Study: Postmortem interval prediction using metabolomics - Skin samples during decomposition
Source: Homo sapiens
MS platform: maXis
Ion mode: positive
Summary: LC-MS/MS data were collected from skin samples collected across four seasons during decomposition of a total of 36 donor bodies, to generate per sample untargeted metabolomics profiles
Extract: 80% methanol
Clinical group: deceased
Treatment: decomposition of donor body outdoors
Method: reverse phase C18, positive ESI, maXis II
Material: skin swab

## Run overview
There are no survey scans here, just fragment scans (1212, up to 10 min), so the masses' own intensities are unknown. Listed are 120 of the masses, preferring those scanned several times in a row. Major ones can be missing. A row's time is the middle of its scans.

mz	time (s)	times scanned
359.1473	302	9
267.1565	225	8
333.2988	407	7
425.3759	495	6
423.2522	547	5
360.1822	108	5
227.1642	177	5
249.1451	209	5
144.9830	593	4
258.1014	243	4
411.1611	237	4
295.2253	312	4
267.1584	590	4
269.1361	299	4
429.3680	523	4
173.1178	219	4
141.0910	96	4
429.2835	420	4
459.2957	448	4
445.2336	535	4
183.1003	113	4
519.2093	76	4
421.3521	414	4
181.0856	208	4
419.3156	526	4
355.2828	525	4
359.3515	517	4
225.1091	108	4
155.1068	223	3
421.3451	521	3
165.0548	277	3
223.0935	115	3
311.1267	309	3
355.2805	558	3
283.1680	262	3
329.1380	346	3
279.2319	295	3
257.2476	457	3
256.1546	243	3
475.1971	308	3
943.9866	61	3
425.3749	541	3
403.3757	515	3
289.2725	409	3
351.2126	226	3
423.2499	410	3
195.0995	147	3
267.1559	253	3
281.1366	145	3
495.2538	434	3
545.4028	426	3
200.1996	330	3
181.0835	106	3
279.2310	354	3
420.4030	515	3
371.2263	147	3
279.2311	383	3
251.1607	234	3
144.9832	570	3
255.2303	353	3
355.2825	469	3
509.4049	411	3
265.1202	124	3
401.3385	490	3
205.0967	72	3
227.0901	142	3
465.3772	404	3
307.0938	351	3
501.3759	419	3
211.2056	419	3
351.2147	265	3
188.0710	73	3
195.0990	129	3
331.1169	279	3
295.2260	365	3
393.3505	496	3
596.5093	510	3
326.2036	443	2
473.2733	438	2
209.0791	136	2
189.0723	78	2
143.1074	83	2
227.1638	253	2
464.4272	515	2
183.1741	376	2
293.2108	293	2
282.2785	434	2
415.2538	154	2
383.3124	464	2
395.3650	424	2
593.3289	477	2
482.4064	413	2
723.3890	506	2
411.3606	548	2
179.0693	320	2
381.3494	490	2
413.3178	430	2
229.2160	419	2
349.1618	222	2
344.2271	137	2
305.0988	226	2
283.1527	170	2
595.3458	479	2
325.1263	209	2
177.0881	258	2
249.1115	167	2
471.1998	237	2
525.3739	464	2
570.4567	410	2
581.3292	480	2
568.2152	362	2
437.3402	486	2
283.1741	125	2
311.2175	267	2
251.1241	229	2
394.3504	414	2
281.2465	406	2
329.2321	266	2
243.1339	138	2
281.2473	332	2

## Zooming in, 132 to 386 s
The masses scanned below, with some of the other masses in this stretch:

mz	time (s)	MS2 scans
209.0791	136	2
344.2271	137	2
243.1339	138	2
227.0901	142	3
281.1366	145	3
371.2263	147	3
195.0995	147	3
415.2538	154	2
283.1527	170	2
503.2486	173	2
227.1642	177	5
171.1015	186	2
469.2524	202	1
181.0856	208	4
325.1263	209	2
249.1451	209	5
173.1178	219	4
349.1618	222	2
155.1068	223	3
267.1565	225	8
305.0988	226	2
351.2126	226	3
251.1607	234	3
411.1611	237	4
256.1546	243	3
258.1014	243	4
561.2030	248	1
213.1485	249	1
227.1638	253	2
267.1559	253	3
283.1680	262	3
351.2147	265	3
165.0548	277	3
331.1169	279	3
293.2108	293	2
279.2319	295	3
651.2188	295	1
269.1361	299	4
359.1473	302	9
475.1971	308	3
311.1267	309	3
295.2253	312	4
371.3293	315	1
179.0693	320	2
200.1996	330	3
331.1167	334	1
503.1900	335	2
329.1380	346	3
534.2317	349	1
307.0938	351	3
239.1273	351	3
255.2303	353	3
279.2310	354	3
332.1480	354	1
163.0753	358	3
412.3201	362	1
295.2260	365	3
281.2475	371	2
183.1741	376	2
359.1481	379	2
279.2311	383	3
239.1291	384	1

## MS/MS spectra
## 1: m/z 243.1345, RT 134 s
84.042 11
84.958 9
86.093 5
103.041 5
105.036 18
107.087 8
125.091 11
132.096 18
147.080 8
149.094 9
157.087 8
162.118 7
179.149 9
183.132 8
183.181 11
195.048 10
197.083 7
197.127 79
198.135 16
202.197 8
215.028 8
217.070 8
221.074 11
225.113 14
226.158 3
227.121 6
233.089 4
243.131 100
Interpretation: By mass alone: 107.087 C8H11+. Ranked ion formulas (unconfirmed): C11H19N2O4+, score 0.14.

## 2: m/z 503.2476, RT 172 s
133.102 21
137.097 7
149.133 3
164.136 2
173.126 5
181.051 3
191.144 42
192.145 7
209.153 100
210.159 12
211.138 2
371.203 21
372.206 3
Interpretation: Tentative: Eriojaposide A (C24H38O11, [M+H]+), CC1=CC(=O)CC(C)(C)C1C=CC(C)OC1OC(COC2OCC(O)C(O)C2O)C(O)C(O)C1O, or a close isomer. Class: Lipids and lipid-like molecules / Fatty Acyls.
Annotated peaks: 133.102: C10H13+; 137.097: C9H13O+; 149.133: C11H17+; 191.144: C13H19O+; 209.153: C13H21O2+; 371.203: C19H31O7+

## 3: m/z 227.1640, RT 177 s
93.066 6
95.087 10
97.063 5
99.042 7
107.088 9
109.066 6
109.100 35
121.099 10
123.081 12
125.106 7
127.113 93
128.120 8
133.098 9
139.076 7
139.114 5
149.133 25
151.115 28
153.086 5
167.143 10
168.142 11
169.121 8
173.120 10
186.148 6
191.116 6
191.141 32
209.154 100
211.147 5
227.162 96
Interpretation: C13H23O3+; most likely C13H22O3 as [M+H]+. No structure assigned.
Annotated peaks: 95.087: C7H11+; 109.066: C7H9O+; 109.100: C8H13+; 123.081: C8H11O+; 127.113: C8H15O+; 139.076: C8H11O2+; 149.133: C11H17+; 167.143: C11H19O+; 169.121: C10H17O2+; 209.154: C13H21O2+; 227.162: C13H23O3+ (precursor)

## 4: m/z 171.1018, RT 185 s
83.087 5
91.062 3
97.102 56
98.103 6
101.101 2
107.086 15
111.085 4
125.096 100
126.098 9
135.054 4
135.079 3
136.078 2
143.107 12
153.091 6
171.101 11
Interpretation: Composition C9H15O3+; not identified further.
Annotated peaks: 83.087: C6H11+; 97.102: C7H13+; 107.086: C8H11+; 125.096: C8H13O+; 143.107: C8H15O2+; 153.091: C9H13O2+; 171.101: C9H15O3+ (precursor)

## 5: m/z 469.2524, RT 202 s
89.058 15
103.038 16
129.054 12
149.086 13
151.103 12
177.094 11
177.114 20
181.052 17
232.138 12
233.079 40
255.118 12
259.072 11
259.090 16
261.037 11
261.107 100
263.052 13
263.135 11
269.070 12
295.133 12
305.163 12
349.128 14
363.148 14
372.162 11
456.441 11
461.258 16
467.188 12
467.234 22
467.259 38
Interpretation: By mass alone: 103.038 C4H7O3+, 89.058 C4H9O2+.

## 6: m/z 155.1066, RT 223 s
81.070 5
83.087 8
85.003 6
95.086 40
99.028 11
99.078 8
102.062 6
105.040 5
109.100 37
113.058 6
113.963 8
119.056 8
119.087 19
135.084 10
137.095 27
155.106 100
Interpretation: C9H15O2+; most likely C9H14O2 as [M+H]+. No structure assigned. Class: Lactones.
Annotated peaks: 81.070: C6H9+; 83.087: C6H11+; 95.086: C7H11+; 109.100: C8H13+; 119.087: C9H11+; 137.095: C9H13O+; 155.106: C9H15O2+ (precursor)
Candidates for C9H14O2 [M+H]+, with the chance of each: Octahydrocoumarin, trans-(-)-, O=C1CCC2CCCCC2O1, p=33%; 5-pent-1-enyloxolan-2-one, CCCC=CC1CCC(=O)O1, p=18%; 5-(3-methylbut-1-enyl)oxolan-2-one, CC(C)C=CC1CCC(=O)O1, p=5%; 5-(2,2-dimethylcyclopropyl)oxolan-2-one, CC1(C)CC1C1CCC(=O)O1, p=3%; not listed, p=41%

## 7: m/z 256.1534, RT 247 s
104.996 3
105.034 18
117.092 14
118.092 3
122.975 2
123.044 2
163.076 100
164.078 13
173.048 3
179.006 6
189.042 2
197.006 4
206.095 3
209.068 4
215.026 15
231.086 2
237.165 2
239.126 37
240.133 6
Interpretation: C13H22NO4+; most likely C13H18O4 as [M+NH4]+. No structure assigned. Class: Benzene and substituted derivatives.
Annotated peaks: 105.034: C7H5O+; 117.092: C6H13O2+; 163.076: C10H11O2+; 239.126: C13H19O4+
Candidates for C13H18O4 [M+NH4]+, with the chance of each: 1-(2-hydroxypropoxy)propan-2-yl benzoate, CC(O)COCC(C)OC(=O)c1ccccc1, p=28%; 1-(1-hydroxypropan-2-yloxy)propan-2-yl benzoate, CC(CO)OCC(C)OC(=O)c1ccccc1, p=9%; 2-(2-hydroxypropoxy)propyl benzoate, CC(O)COC(C)COC(=O)c1ccccc1, p=7%; 2-(1-hydroxypropan-2-yloxy)propyl benzoate, CC(CO)OC(C)COC(=O)c1ccccc1, p=3%; not listed, p=53%

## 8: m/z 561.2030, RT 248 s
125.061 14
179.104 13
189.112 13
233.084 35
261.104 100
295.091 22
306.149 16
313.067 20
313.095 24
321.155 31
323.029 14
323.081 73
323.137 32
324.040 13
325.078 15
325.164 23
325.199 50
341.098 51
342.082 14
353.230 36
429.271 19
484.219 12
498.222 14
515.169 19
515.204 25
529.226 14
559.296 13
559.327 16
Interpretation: By mass alone: 125.061 C7H9O2+.

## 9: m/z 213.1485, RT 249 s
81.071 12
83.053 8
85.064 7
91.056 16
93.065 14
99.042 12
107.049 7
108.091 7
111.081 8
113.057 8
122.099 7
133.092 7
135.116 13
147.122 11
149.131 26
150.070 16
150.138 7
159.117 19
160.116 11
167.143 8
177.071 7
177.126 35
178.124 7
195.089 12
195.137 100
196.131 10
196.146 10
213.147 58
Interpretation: Composition C12H21O3+; not identified further.
Annotated peaks: 81.071: C6H9+; 85.064: C5H9O+; 91.056: C7H7+; 107.049: C7H7O+; 111.081: C7H11O+; 135.116: C10H15+; 149.131: C11H17+; 159.117: C12H15+; 167.143: C11H19O+; 177.126: C12H17O+; 195.137: C12H19O2+; 213.147: C12H21O3+ (precursor)

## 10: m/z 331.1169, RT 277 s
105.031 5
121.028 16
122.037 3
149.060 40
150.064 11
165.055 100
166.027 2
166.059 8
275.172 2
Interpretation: C18H19O6+; most likely C18H18O6 as [M+H]+. No structure assigned.
Annotated peaks: 121.028: C7H5O2+; 149.060: C9H9O2+; 165.055: C9H9O3+
Candidates for C18H18O6 [M+H]+, with the chance of each: O=C(OCCOCCOC(=O)c1ccc(O)cc1)c1ccccc1 (in silico), p=15%; O=C(OCCOCCOC(=O)c1ccccc1O)c1ccccc1 (in silico), p=3%; not listed, p=82%

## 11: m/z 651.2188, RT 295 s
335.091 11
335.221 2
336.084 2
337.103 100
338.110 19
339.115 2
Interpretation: Composition C36H36NaO10+; not identified further.

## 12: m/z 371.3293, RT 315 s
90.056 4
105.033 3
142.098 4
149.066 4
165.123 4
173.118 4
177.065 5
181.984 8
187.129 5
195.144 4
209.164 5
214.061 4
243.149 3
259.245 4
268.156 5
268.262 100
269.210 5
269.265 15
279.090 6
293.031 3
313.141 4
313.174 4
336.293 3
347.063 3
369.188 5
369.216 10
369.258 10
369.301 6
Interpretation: Best ion formula, uncertain: C21H43N2O3+. A better scan would help confirm this.
Annotated peaks: 165.123: C6H17N2O3+; 173.118: C9H17O3+; 268.262: C17H34NO+; 269.210: C16H29O3+

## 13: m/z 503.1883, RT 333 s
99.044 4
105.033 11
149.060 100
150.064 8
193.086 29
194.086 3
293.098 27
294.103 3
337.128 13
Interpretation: C26H31O10+; most likely C26H30O10 as [M+H]+. No structure assigned. Class: Benzene and substituted derivatives.
Annotated peaks: 99.044: C5H7O2+; 105.033: C7H5O+; 149.060: C9H9O2+; 193.086: C11H13O3+; 337.128: C17H21O7+
Candidates for C26H30O10 [M+H]+, with the chance of each: O=C(CCC(=O)OCCOCCOC(=O)c1ccccc1)OCCOCCOC(=O)c1ccccc1 (in silico), p=22%; not listed, p=78%

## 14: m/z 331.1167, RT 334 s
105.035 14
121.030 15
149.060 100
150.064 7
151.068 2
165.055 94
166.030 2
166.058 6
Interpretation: C18H19O6+; most likely C18H18O6 as [M+H]+. No structure assigned. Class: Benzene and substituted derivatives.
Annotated peaks: 105.035: C7H5O+; 121.030: C7H5O2+; 149.060: C9H9O2+; 165.055: C9H9O3+
Candidates for C18H18O6 [M+H]+, with the chance of each: O=C(OCCOCCOC(=O)c1ccc(O)cc1)c1ccccc1 (in silico), p=15%; O=C(OCCOCCOC(=O)c1ccccc1O)c1ccccc1 (in silico), p=3%; not listed, p=82%

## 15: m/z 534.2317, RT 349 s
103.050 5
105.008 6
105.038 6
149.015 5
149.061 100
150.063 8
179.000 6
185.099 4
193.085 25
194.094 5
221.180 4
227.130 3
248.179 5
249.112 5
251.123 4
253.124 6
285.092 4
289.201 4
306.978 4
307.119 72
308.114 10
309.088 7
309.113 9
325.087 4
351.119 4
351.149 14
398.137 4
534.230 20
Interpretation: C27H36NO10+; most likely C27H32O10 as [M+NH4]+. No structure assigned. Class: Benzene and substituted derivatives.
Annotated peaks: 149.061: C9H9O2+; 193.085: C11H13O3+; 249.112: C14H17O4+; 253.124: C17H17O2+; 285.092: C20H13O2+; 289.201: C15H29O5+; 307.119: C16H19O6+; 308.114: C15H18NO6+; 309.113: C19H17O4+; 534.230: C27H36NO10+ (precursor)
Candidates for C27H32O10 [M+NH4]+, with the chance of each: O=C(CCCC(=O)OCCOCCOC(=O)c1ccccc1)OCCOCCOC(=O)c1ccccc1 (in silico), p=20%; not listed, p=80%

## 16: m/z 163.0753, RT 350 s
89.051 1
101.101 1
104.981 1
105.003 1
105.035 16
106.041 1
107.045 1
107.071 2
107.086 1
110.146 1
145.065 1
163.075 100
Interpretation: Composition C10H11O2+; not identified further. Possibly formed in the source.
Annotated peaks: 105.035: C7H5O+; 163.075: C10H11O2+ (precursor)

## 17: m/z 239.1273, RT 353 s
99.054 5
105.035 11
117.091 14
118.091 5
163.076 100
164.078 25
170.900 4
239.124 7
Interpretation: C13H19O4+; most likely C13H18O4 as [M+H]+. No structure assigned. Class: Benzene and substituted derivatives.
Annotated peaks: 105.035: C7H5O+; 117.091: C6H13O2+; 163.076: C10H11O2+

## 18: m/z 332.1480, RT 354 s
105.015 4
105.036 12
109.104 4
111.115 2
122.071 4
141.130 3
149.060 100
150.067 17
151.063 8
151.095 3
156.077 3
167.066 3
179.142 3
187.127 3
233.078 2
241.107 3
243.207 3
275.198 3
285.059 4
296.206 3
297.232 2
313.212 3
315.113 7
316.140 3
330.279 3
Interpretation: [M+NH4]+ of C18H18O5: Diethylene glycol dibenzoate, O=C(OCCOCCOC(=O)c1ccccc1)c1ccccc1. Class: Benzene and substituted derivatives.
Annotated peaks: 149.060: C9H9O2+ (piece *CCOC(=O)c1ccccc1)
Candidates for C18H18O5 [M+NH4]+, with the chance of each: Diethylene glycol dibenzoate, O=C(OCCOCCOC(=O)c1ccccc1)c1ccccc1, p=92%; not listed, p=8%

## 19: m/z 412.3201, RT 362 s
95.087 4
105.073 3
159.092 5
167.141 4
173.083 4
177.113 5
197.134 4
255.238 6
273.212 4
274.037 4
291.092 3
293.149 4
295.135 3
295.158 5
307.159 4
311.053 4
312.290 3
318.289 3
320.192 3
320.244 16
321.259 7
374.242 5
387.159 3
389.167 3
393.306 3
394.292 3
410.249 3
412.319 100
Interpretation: Best ion formula, uncertain: C27H42NO2+.

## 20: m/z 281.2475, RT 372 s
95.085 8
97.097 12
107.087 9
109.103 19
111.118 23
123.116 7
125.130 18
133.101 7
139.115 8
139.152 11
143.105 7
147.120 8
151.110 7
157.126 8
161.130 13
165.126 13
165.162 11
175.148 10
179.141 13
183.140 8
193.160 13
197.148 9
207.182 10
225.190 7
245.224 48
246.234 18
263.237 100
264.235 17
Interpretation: Composition C18H33O2+; not identified further.
Annotated peaks: 95.085: C7H11+; 109.103: C8H13+; 111.118: C8H15+; 123.116: C9H15+; 133.101: C10H13+; 143.105: C8H15O2+; 165.126: C11H17O+; 183.140: C11H19O2+; 193.160: C13H21O+; 245.224: C18H29+; 263.237: C18H31O+

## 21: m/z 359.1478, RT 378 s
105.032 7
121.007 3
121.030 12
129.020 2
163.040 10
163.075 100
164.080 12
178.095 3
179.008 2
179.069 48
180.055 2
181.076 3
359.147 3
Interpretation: C20H23O6+; most likely C20H22O6 as [M+H]+. No structure assigned. Class: Benzene and substituted derivatives.
Annotated peaks: 105.032: C7H5O+; 121.030: C7H5O2+; 163.040: C9H7O3+; 163.075: C10H11O2+; 179.069: C10H11O3+; 359.147: C20H23O6+ (precursor)

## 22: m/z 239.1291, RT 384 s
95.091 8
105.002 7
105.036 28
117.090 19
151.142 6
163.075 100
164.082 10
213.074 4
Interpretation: C13H19O4+; most likely C13H18O4 as [M+H]+. No structure assigned. Class: Benzene and substituted derivatives.
Annotated peaks: 117.090: C6H13O2+; 163.075: C10H11O2+

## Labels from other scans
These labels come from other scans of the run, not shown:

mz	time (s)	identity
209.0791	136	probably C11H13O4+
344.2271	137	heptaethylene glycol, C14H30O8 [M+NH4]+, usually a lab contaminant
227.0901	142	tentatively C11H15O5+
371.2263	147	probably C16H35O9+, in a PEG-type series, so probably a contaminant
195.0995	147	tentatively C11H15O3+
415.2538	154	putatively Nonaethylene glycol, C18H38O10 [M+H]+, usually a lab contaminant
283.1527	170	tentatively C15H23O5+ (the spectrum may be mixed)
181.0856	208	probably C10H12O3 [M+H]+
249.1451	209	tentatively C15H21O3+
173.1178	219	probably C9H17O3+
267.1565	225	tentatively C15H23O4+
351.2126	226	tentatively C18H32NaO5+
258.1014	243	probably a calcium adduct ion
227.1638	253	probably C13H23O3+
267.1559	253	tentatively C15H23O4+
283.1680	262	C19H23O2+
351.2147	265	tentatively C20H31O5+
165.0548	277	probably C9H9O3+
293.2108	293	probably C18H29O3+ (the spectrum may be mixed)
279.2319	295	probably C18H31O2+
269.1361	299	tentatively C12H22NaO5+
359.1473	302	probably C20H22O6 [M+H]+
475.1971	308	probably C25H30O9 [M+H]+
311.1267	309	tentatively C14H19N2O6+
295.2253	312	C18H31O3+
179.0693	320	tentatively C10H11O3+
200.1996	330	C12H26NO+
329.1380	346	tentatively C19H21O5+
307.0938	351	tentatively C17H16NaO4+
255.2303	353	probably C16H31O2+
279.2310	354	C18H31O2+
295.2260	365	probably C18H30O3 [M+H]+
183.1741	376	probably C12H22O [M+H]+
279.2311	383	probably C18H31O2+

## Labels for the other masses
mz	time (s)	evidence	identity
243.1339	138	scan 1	unassigned
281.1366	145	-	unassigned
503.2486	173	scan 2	tentatively Eriojaposide A or an isomer, C24H38O11 [M+H]+
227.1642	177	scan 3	probably C13H22O3 [M+H]+
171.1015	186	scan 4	C9H15O3+
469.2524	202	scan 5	unassigned
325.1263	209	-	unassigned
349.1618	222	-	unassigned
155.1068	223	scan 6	probably C9H14O2 [M+H]+
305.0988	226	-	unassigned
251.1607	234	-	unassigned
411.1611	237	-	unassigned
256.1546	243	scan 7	probably C13H18O4 [M+NH4]+
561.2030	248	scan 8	unassigned
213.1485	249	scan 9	C12H21O3+
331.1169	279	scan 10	probably C18H18O6 [M+H]+
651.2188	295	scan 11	C36H36NaO10+
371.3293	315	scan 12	tentatively C21H43N2O3+
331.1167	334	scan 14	probably C18H18O6 [M+H]+
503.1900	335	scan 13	probably C26H30O10 [M+H]+
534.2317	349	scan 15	probably C27H32O10 [M+NH4]+
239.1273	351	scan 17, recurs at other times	probably C13H18O4 [M+H]+ (perhaps background, or a peak's tail)
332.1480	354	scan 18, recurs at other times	Diethylene glycol dibenzoate, C18H18O5 [M+NH4]+, usually a lab contaminant (perhaps background, or a peak's tail)
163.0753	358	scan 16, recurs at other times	C10H11O2+ (perhaps background, or a peak's tail)
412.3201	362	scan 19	tentatively C27H42NO2+
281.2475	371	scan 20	C18H33O2+
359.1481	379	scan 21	probably C20H22O6 [M+H]+
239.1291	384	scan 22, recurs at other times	probably C13H18O4 [M+H]+ (perhaps background, or a peak's tail)